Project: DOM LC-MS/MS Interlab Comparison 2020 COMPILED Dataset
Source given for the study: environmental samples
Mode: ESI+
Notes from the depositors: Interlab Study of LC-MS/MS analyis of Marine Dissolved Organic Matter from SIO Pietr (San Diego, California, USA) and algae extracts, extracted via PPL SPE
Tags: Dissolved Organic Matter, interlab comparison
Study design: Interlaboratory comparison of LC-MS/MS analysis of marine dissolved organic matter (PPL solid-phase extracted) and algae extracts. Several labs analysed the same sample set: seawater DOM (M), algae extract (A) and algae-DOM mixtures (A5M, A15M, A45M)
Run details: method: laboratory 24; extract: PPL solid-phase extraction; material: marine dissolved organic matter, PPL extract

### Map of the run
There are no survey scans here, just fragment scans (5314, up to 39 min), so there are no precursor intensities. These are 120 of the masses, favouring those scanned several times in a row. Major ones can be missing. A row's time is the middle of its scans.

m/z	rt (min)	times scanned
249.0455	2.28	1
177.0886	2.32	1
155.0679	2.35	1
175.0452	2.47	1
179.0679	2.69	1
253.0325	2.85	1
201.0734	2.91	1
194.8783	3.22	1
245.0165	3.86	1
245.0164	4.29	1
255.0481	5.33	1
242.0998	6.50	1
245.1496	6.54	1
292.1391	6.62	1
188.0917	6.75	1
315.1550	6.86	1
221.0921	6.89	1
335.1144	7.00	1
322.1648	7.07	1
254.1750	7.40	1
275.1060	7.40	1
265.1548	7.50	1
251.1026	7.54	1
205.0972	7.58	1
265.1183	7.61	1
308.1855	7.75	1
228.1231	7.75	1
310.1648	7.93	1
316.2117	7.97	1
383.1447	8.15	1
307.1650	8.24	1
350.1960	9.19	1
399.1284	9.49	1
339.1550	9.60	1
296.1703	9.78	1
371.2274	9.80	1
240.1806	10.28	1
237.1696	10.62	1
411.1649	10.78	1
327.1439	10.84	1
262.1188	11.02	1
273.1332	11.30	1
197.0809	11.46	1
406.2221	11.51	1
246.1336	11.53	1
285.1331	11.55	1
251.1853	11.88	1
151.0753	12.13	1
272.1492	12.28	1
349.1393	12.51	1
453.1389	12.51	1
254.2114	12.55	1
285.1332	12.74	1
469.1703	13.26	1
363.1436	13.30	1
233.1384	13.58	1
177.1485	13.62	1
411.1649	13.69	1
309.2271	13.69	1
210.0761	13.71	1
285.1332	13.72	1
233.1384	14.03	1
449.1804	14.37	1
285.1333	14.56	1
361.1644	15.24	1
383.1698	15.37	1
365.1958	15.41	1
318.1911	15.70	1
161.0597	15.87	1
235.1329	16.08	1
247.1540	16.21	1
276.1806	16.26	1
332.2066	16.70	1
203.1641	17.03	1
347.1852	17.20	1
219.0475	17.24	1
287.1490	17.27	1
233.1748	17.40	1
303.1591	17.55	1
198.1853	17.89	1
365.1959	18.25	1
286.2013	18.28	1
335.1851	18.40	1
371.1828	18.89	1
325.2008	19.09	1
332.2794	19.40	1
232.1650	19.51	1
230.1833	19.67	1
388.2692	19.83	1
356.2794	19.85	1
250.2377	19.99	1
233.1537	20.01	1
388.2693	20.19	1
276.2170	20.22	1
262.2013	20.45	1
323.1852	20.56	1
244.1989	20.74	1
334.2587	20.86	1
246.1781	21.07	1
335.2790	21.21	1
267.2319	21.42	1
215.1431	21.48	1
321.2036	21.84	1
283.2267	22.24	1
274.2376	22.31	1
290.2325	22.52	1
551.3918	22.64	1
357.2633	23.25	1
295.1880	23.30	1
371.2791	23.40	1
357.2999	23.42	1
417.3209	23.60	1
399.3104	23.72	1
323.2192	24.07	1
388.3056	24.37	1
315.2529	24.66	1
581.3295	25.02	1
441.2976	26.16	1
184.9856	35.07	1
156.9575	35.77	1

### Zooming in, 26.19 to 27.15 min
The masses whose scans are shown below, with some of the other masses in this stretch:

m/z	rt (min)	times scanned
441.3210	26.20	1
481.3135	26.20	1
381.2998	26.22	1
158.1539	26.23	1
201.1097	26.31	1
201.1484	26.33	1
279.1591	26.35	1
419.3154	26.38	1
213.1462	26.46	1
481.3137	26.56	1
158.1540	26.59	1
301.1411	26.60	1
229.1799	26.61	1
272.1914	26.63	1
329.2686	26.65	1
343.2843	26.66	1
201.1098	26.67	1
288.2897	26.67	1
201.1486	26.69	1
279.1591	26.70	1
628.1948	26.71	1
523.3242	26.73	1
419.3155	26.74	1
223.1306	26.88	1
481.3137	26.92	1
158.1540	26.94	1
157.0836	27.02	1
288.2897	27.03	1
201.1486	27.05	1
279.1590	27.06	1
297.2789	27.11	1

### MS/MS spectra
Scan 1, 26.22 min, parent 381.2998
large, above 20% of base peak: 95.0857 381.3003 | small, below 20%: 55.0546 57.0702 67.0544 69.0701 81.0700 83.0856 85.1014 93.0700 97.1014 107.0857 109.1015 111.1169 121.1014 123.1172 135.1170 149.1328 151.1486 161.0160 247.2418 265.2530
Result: The ion is C23H41O4+. Likely class: Glycerolipids.
Peak formulas, by exact mass: 381.3003 precursor | 265.2530 C18H33O+ | 247.2418 C18H31+ | 151.1486 C11H19+ | 149.1328 C11H17+ | 135.1170 C10H15+ | 123.1172 C9H15+ | 121.1014 C9H13+ | 111.1169 C8H15+ | 109.1015 C8H13+ | 107.0857 C8H11+ | 97.1014 C7H13+ | 95.0857 C7H11+ | 93.0700 C7H9+ | 85.1014 C6H13+ | 83.0856 C6H11+ | 81.0700 C6H9+ | 69.0701 C5H9+ | 67.0544 C5H7+ | 57.0702 C4H9+ | 55.0546 C4H7+

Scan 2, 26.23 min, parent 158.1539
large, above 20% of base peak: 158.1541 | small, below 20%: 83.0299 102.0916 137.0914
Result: Ion C9H20NO+, likely [M+H]+ of C9H19NO; structure open.
Peak formulas, by exact mass: 158.1541 precursor | 102.0916 C5H12NO+ (C4H8 lost)

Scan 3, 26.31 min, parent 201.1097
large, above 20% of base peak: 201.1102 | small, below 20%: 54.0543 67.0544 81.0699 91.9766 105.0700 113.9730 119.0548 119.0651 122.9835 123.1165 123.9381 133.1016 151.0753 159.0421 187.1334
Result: Best ion formula, uncertain: C8H18NaO4+. This spectrum alone may not be enough to confirm it.

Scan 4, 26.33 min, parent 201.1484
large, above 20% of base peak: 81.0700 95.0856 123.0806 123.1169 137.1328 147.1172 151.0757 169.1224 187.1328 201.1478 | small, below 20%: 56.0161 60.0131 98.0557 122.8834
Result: Ion C11H21O3+, likely [M+H]+ of C11H20O3; structure open.
Peak formulas, by exact mass: 201.1478 precursor | 187.1328 C10H19O3+ (CH2 lost) | 169.1224 C10H17O2+ (CH4O lost) | 147.1172 C11H15+ (3 H2O lost) | 137.1328 C10H17+ (CH2O2 + H2O lost) | 123.1169 C9H15+ (C2H6O3 lost) | 123.0806 C8H11O+ | 95.0856 C7H11+ | 81.0700 C6H9+

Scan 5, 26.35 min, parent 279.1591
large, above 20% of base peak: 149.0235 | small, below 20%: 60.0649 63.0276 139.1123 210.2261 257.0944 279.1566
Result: Ion C16H23O4+, likely [M+H]+ of C16H22O4; structure open. Likely class: Benzene and substituted derivatives.
Possible structures for C16H22O4 [M+H]+ (probability): 0.29 Dibutyl phthalate, CCCCOC(=O)c1ccccc1C(=O)OCCCC | 0.08 Octyl hydrogen phthalate, CCCCCCCCOC(=O)c1ccccc1C(=O)O | 0.06 Diisobutyl phthalate, CC(C)COC(=O)c1ccccc1C(=O)OCC(C)C | 0.03 Butyl isobutyl phthalate, CCCCOC(=O)c1ccccc1C(=O)OCC(C)C | 0.54 something else
Peak formulas, by exact mass: 279.1566 precursor | 149.0235 C8H5O3+

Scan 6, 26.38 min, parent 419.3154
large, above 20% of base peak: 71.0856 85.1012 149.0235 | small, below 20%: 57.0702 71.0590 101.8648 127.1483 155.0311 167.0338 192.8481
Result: Ranked ion formulas (unconfirmed): C26H43O4+ 0.89. Assuming C26H43O4+: peaks explained: 167.0338 C8H7O4+, 149.0235 C8H5O3+, 127.1483 C9H19+, 85.1012 C6H13+, 71.0856 C5H11+, 57.0702 C4H9+. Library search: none. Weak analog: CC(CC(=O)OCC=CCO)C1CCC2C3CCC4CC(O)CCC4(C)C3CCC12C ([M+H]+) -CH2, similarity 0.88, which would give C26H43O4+.

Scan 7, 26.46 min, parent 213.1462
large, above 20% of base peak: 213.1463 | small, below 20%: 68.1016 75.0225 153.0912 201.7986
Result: The ion is C10H22NaO3+. Another ion of the same compound would help confirm this.

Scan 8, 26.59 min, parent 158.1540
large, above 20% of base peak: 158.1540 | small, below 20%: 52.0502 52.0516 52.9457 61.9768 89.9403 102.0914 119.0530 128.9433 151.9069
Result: Ion C9H20NO+, likely [M+H]+ of C9H19NO; structure open.

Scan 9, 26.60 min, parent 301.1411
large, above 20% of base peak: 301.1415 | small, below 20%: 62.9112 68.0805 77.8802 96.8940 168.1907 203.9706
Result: The ion is C16H22NaO4+. Another ion of the same compound would help confirm this.

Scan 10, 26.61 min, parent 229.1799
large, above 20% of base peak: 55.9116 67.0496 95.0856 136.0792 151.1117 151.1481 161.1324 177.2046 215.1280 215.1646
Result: The ion is C13H25O3+.
Peak formulas, by exact mass: 215.1646 C12H23O3+ (CH2 lost) | 161.1324 C12H17+ | 151.1481 C11H19+ (C2H6O3 lost) | 151.1117 C10H15O+ | 95.0856 C7H11+

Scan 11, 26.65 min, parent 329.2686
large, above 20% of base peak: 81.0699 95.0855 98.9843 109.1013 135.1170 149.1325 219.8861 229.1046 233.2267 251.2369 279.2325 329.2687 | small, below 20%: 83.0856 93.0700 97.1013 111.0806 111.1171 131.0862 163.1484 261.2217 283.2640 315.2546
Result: Ion C19H37O4+, likely [M+H]+ of C19H36O4; structure open.
Peak formulas, by exact mass: 329.2687 precursor | 283.2640 C18H35O2+ (CH2O2 lost) | 279.2325 C18H31O2+ | 261.2217 C18H29O+ | 251.2369 C17H31O+ (C2H6O3 lost) | 233.2267 C17H29+ | 163.1484 C12H19+ | 149.1325 C11H17+ | 135.1170 C10H15+ | 131.0862 C10H11+ | 111.1171 C8H15+ | 111.0806 C7H11O+ | 109.1013 C8H13+ | 97.1013 C7H13+ | 95.0855 C7H11+ | 93.0700 C7H9+ | 83.0856 C6H11+ | 81.0699 C6H9+

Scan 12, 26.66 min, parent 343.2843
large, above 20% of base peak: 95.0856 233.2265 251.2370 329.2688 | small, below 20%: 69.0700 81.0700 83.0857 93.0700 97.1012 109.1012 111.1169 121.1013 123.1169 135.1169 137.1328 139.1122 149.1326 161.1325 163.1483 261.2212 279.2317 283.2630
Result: Ion C20H39O4+, likely [M+H]+ of C20H38O4; structure open.
Possible structures for C20H38O4 [M+H]+ (probability): 0.19 Dimethyl octadecanedioate, COC(=O)CCCCCCCCCCCCCCCCC(=O)OC | 0.81 something else
Peak formulas, by exact mass: 329.2688 C19H37O4+ (CH2 lost) | 283.2630 C18H35O2+ (C2H4O2 lost) | 279.2317 C18H31O2+ | 261.2212 C18H29O+ | 251.2370 C17H31O+ (C3H8O3 lost) | 233.2265 C17H29+ | 163.1483 C12H19+ | 161.1325 C12H17+ | 149.1326 C11H17+ | 139.1122 C9H15O+ | 137.1328 C10H17+ | 135.1169 C10H15+ | 123.1169 C9H15+ | 121.1013 C9H13+ | 111.1169 C8H15+ | 109.1012 C8H13+ | 97.1012 C7H13+ | 95.0856 C7H11+ | 93.0700 C7H9+ | 83.0857 C6H11+ | 81.0700 C6H9+ | 69.0700 C5H9+

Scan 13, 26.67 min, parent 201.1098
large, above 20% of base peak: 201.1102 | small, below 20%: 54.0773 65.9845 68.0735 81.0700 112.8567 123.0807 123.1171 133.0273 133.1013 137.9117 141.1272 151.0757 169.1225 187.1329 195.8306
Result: Best ion formula, uncertain: C8H18NaO4+. This spectrum alone may not be enough to confirm it.

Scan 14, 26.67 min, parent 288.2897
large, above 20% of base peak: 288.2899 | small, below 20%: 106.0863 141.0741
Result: The ion is C17H38NO2+. This scan alone may not settle the call.
Possible structures for C17H34O2 [M+NH4]+ (probability): 0.21 Methyl hexadecanoate, CCCCCCCCCCCCCCCC(=O)OC | 0.06 FA 17:0, CCCCCCCCCCCCCCCCC(=O)O | 0.73 something else
Peak formulas, by exact mass: 288.2899 precursor | 106.0863 C4H12NO2+

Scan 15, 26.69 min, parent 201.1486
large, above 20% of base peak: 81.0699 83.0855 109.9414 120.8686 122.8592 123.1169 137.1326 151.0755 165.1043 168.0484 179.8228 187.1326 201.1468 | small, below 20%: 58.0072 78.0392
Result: Ion C11H21O3+, likely [M+H]+ of C11H20O3; structure open.
Peak formulas, by exact mass: 201.1468 precursor | 187.1326 C10H19O3+ (CH2 lost) | 137.1326 C10H17+ (CH2O2 + H2O lost) | 123.1169 C9H15+ (C2H6O3 lost) | 83.0855 C6H11+ | 81.0699 C6H9+

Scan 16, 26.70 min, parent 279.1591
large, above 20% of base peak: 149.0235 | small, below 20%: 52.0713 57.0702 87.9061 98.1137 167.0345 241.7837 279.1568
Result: [M+H]+ of C16H22O4; a weak lead is MEHP, CCCCC(CC)COC(=O)c1ccccc1C(=O)O or something close to it. Likely class: Benzene and substituted derivatives.
Possible structures for C16H22O4 [M+H]+ (probability): 0.32 MEHP, CCCCC(CC)COC(=O)c1ccccc1C(=O)O | 0.04 Octyl hydrogen phthalate, CCCCCCCCOC(=O)c1ccccc1C(=O)O | 0.64 something else
Peak formulas, by exact mass: 279.1568 precursor | 149.0235 C8H5O3+

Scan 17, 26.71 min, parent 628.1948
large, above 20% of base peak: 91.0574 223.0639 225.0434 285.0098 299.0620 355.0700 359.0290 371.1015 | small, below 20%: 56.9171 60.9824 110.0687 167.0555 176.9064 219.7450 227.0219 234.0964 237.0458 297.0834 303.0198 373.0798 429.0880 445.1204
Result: Likely siloxane background ion.

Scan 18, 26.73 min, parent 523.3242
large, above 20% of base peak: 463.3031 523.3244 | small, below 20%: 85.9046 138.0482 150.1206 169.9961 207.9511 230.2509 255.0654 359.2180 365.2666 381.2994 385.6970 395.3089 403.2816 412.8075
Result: Ion C27H48NaO8+, likely [M+Na]+ of C27H48O8; structure open.
Peak formulas, by exact mass: 523.3244 precursor | 463.3031 C25H44NaO6+ (C2H4O2 lost) | 403.2816 C23H40NaO4+ | 381.2994 C23H41O4+ | 365.2666 C20H38NaO4+

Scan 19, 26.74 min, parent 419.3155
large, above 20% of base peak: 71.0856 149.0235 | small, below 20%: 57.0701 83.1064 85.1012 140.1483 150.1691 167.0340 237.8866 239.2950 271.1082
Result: Ranked ion formulas (unconfirmed): C26H43O4+ 0.74. Assuming C26H43O4+: assigned ions: 167.0340 C8H7O4+, 149.0235 C8H5O3+, 85.1012 C6H13+, 71.0856 C5H11+, 57.0701 C4H9+. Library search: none.

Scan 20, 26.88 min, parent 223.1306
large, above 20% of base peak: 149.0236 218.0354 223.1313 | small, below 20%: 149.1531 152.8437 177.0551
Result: The ion is C11H20NaO3+. Another ion of the same compound would help confirm this. Much of the strong signal is not assigned to this ion.

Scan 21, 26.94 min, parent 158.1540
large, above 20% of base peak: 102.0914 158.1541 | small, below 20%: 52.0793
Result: Ion C9H20NO+, likely [M+H]+ of C9H19NO; structure open. This scan alone may not settle the call.
Peak formulas, by exact mass: 158.1541 precursor | 102.0914 C5H12NO+ (C4H8 lost)

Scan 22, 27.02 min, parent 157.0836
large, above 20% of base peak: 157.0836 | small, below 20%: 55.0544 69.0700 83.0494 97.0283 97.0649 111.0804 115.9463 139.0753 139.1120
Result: Best ion formula, uncertain: C6H14NaO3+. This scan alone may not settle the call.

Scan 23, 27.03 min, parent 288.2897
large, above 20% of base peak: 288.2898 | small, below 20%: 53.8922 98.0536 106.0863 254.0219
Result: The ion is C17H38NO2+.

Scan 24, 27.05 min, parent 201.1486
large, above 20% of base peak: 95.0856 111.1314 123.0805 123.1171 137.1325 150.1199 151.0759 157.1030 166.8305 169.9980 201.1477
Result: Ion C11H21O3+, likely [M+H]+ of C11H20O3; structure open.
Peak formulas, by exact mass: 201.1477 precursor | 137.1325 C10H17+ (CH2O2 + H2O lost) | 123.1171 C9H15+ (C2H6O3 lost) | 123.0805 C8H11O+ | 95.0856 C7H11+

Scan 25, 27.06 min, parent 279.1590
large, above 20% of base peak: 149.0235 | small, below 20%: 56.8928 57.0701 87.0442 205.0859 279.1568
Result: [M+H]+ of C16H22O4; probably Dibutyl phthalate, CCCCOC(=O)c1ccccc1C(=O)OCCCC or a near isomer. Likely class: Benzene and substituted derivatives.
Peak formulas, by exact mass: 279.1568 precursor | 205.0859 C12H13O3+ (C4H10O lost) | 149.0235 C8H5O3+ | 57.0701 C4H9+

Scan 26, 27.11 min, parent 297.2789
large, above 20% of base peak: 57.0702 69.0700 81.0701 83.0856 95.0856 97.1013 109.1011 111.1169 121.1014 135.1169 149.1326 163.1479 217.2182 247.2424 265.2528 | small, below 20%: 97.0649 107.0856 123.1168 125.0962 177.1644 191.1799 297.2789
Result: Ion C19H37O2+, likely [M+H]+ of C19H36O2; structure open. Likely class: Fatty Acyls.
Peak formulas, by exact mass: 297.2789 precursor | 265.2528 C18H33O+ (CH4O lost) | 247.2424 C18H31+ | 163.1479 C12H19+ | 149.1326 C11H17+ | 135.1169 C10H15+ | 125.0962 C8H13O+ | 123.1168 C9H15+ | 121.1014 C9H13+ | 111.1169 C8H15+ | 109.1011 C8H13+ | 107.0856 C8H11+ | 97.1013 C7H13+ | 97.0649 C6H9O+ | 95.0856 C7H11+ | 83.0856 C6H11+ | 81.0701 C6H9+ | 69.0700 C5H9+ | 57.0702 C4H9+

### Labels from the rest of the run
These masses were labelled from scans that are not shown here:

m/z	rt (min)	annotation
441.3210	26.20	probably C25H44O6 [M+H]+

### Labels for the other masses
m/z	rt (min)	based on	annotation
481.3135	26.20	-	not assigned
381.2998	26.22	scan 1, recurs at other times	C23H41O4+ (perhaps background, or a peak's tail)
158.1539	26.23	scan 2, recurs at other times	probably C9H19NO [M+H]+ (perhaps background, or a peak's tail)
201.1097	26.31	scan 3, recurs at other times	tentatively C8H18NaO4+ (perhaps background, or a peak's tail)
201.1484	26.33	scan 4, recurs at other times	probably C11H20O3 [M+H]+ (perhaps background, or a peak's tail)
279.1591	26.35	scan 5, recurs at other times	probably C16H22O4 [M+H]+ (perhaps background, or a peak's tail)
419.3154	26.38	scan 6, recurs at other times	not assigned (perhaps background, or a peak's tail)
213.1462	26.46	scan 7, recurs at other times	probably C10H22NaO3+ (perhaps background, or a peak's tail)
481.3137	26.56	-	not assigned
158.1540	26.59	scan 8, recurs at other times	probably C9H19NO [M+H]+ (perhaps background, or a peak's tail)
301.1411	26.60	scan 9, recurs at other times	probably C16H22NaO4+ (perhaps background, or a peak's tail)
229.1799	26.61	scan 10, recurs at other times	C13H25O3+ (perhaps background, or a peak's tail)
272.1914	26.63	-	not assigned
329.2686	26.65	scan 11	probably C19H36O4 [M+H]+
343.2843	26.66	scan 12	probably C20H38O4 [M+H]+
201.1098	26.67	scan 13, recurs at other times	tentatively C8H18NaO4+ (perhaps background, or a peak's tail)
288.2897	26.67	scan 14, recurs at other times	probably C17H38NO2+ (perhaps background, or a peak's tail)
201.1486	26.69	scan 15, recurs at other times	probably C11H20O3 [M+H]+ (perhaps background, or a peak's tail)
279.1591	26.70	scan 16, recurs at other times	tentatively MEHP or an isomer, C16H22O4 [M+H]+, usually a lab contaminant (perhaps background, or a peak's tail)
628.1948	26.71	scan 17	probably a siloxane background ion
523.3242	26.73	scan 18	probably C27H48O8 [M+Na]+
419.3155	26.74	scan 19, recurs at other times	not assigned (perhaps background, or a peak's tail)
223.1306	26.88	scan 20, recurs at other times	probably C11H20NaO3+ (the spectrum may be mixed) (perhaps background, or a peak's tail)
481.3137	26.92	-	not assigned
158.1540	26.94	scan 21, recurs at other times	probably C9H19NO [M+H]+ (perhaps background, or a peak's tail)
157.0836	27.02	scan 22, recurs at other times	tentatively C6H14NaO3+ (perhaps background, or a peak's tail)
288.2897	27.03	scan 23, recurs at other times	probably C17H38NO2+ (perhaps background, or a peak's tail)
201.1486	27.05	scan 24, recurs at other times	probably C11H20O3 [M+H]+ (perhaps background, or a peak's tail)
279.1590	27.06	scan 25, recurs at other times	likely Dibutyl phthalate or an isomer, C16H22O4 [M+H]+, usually a lab contaminant (perhaps background, or a peak's tail)
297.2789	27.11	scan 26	probably C19H36O2 [M+H]+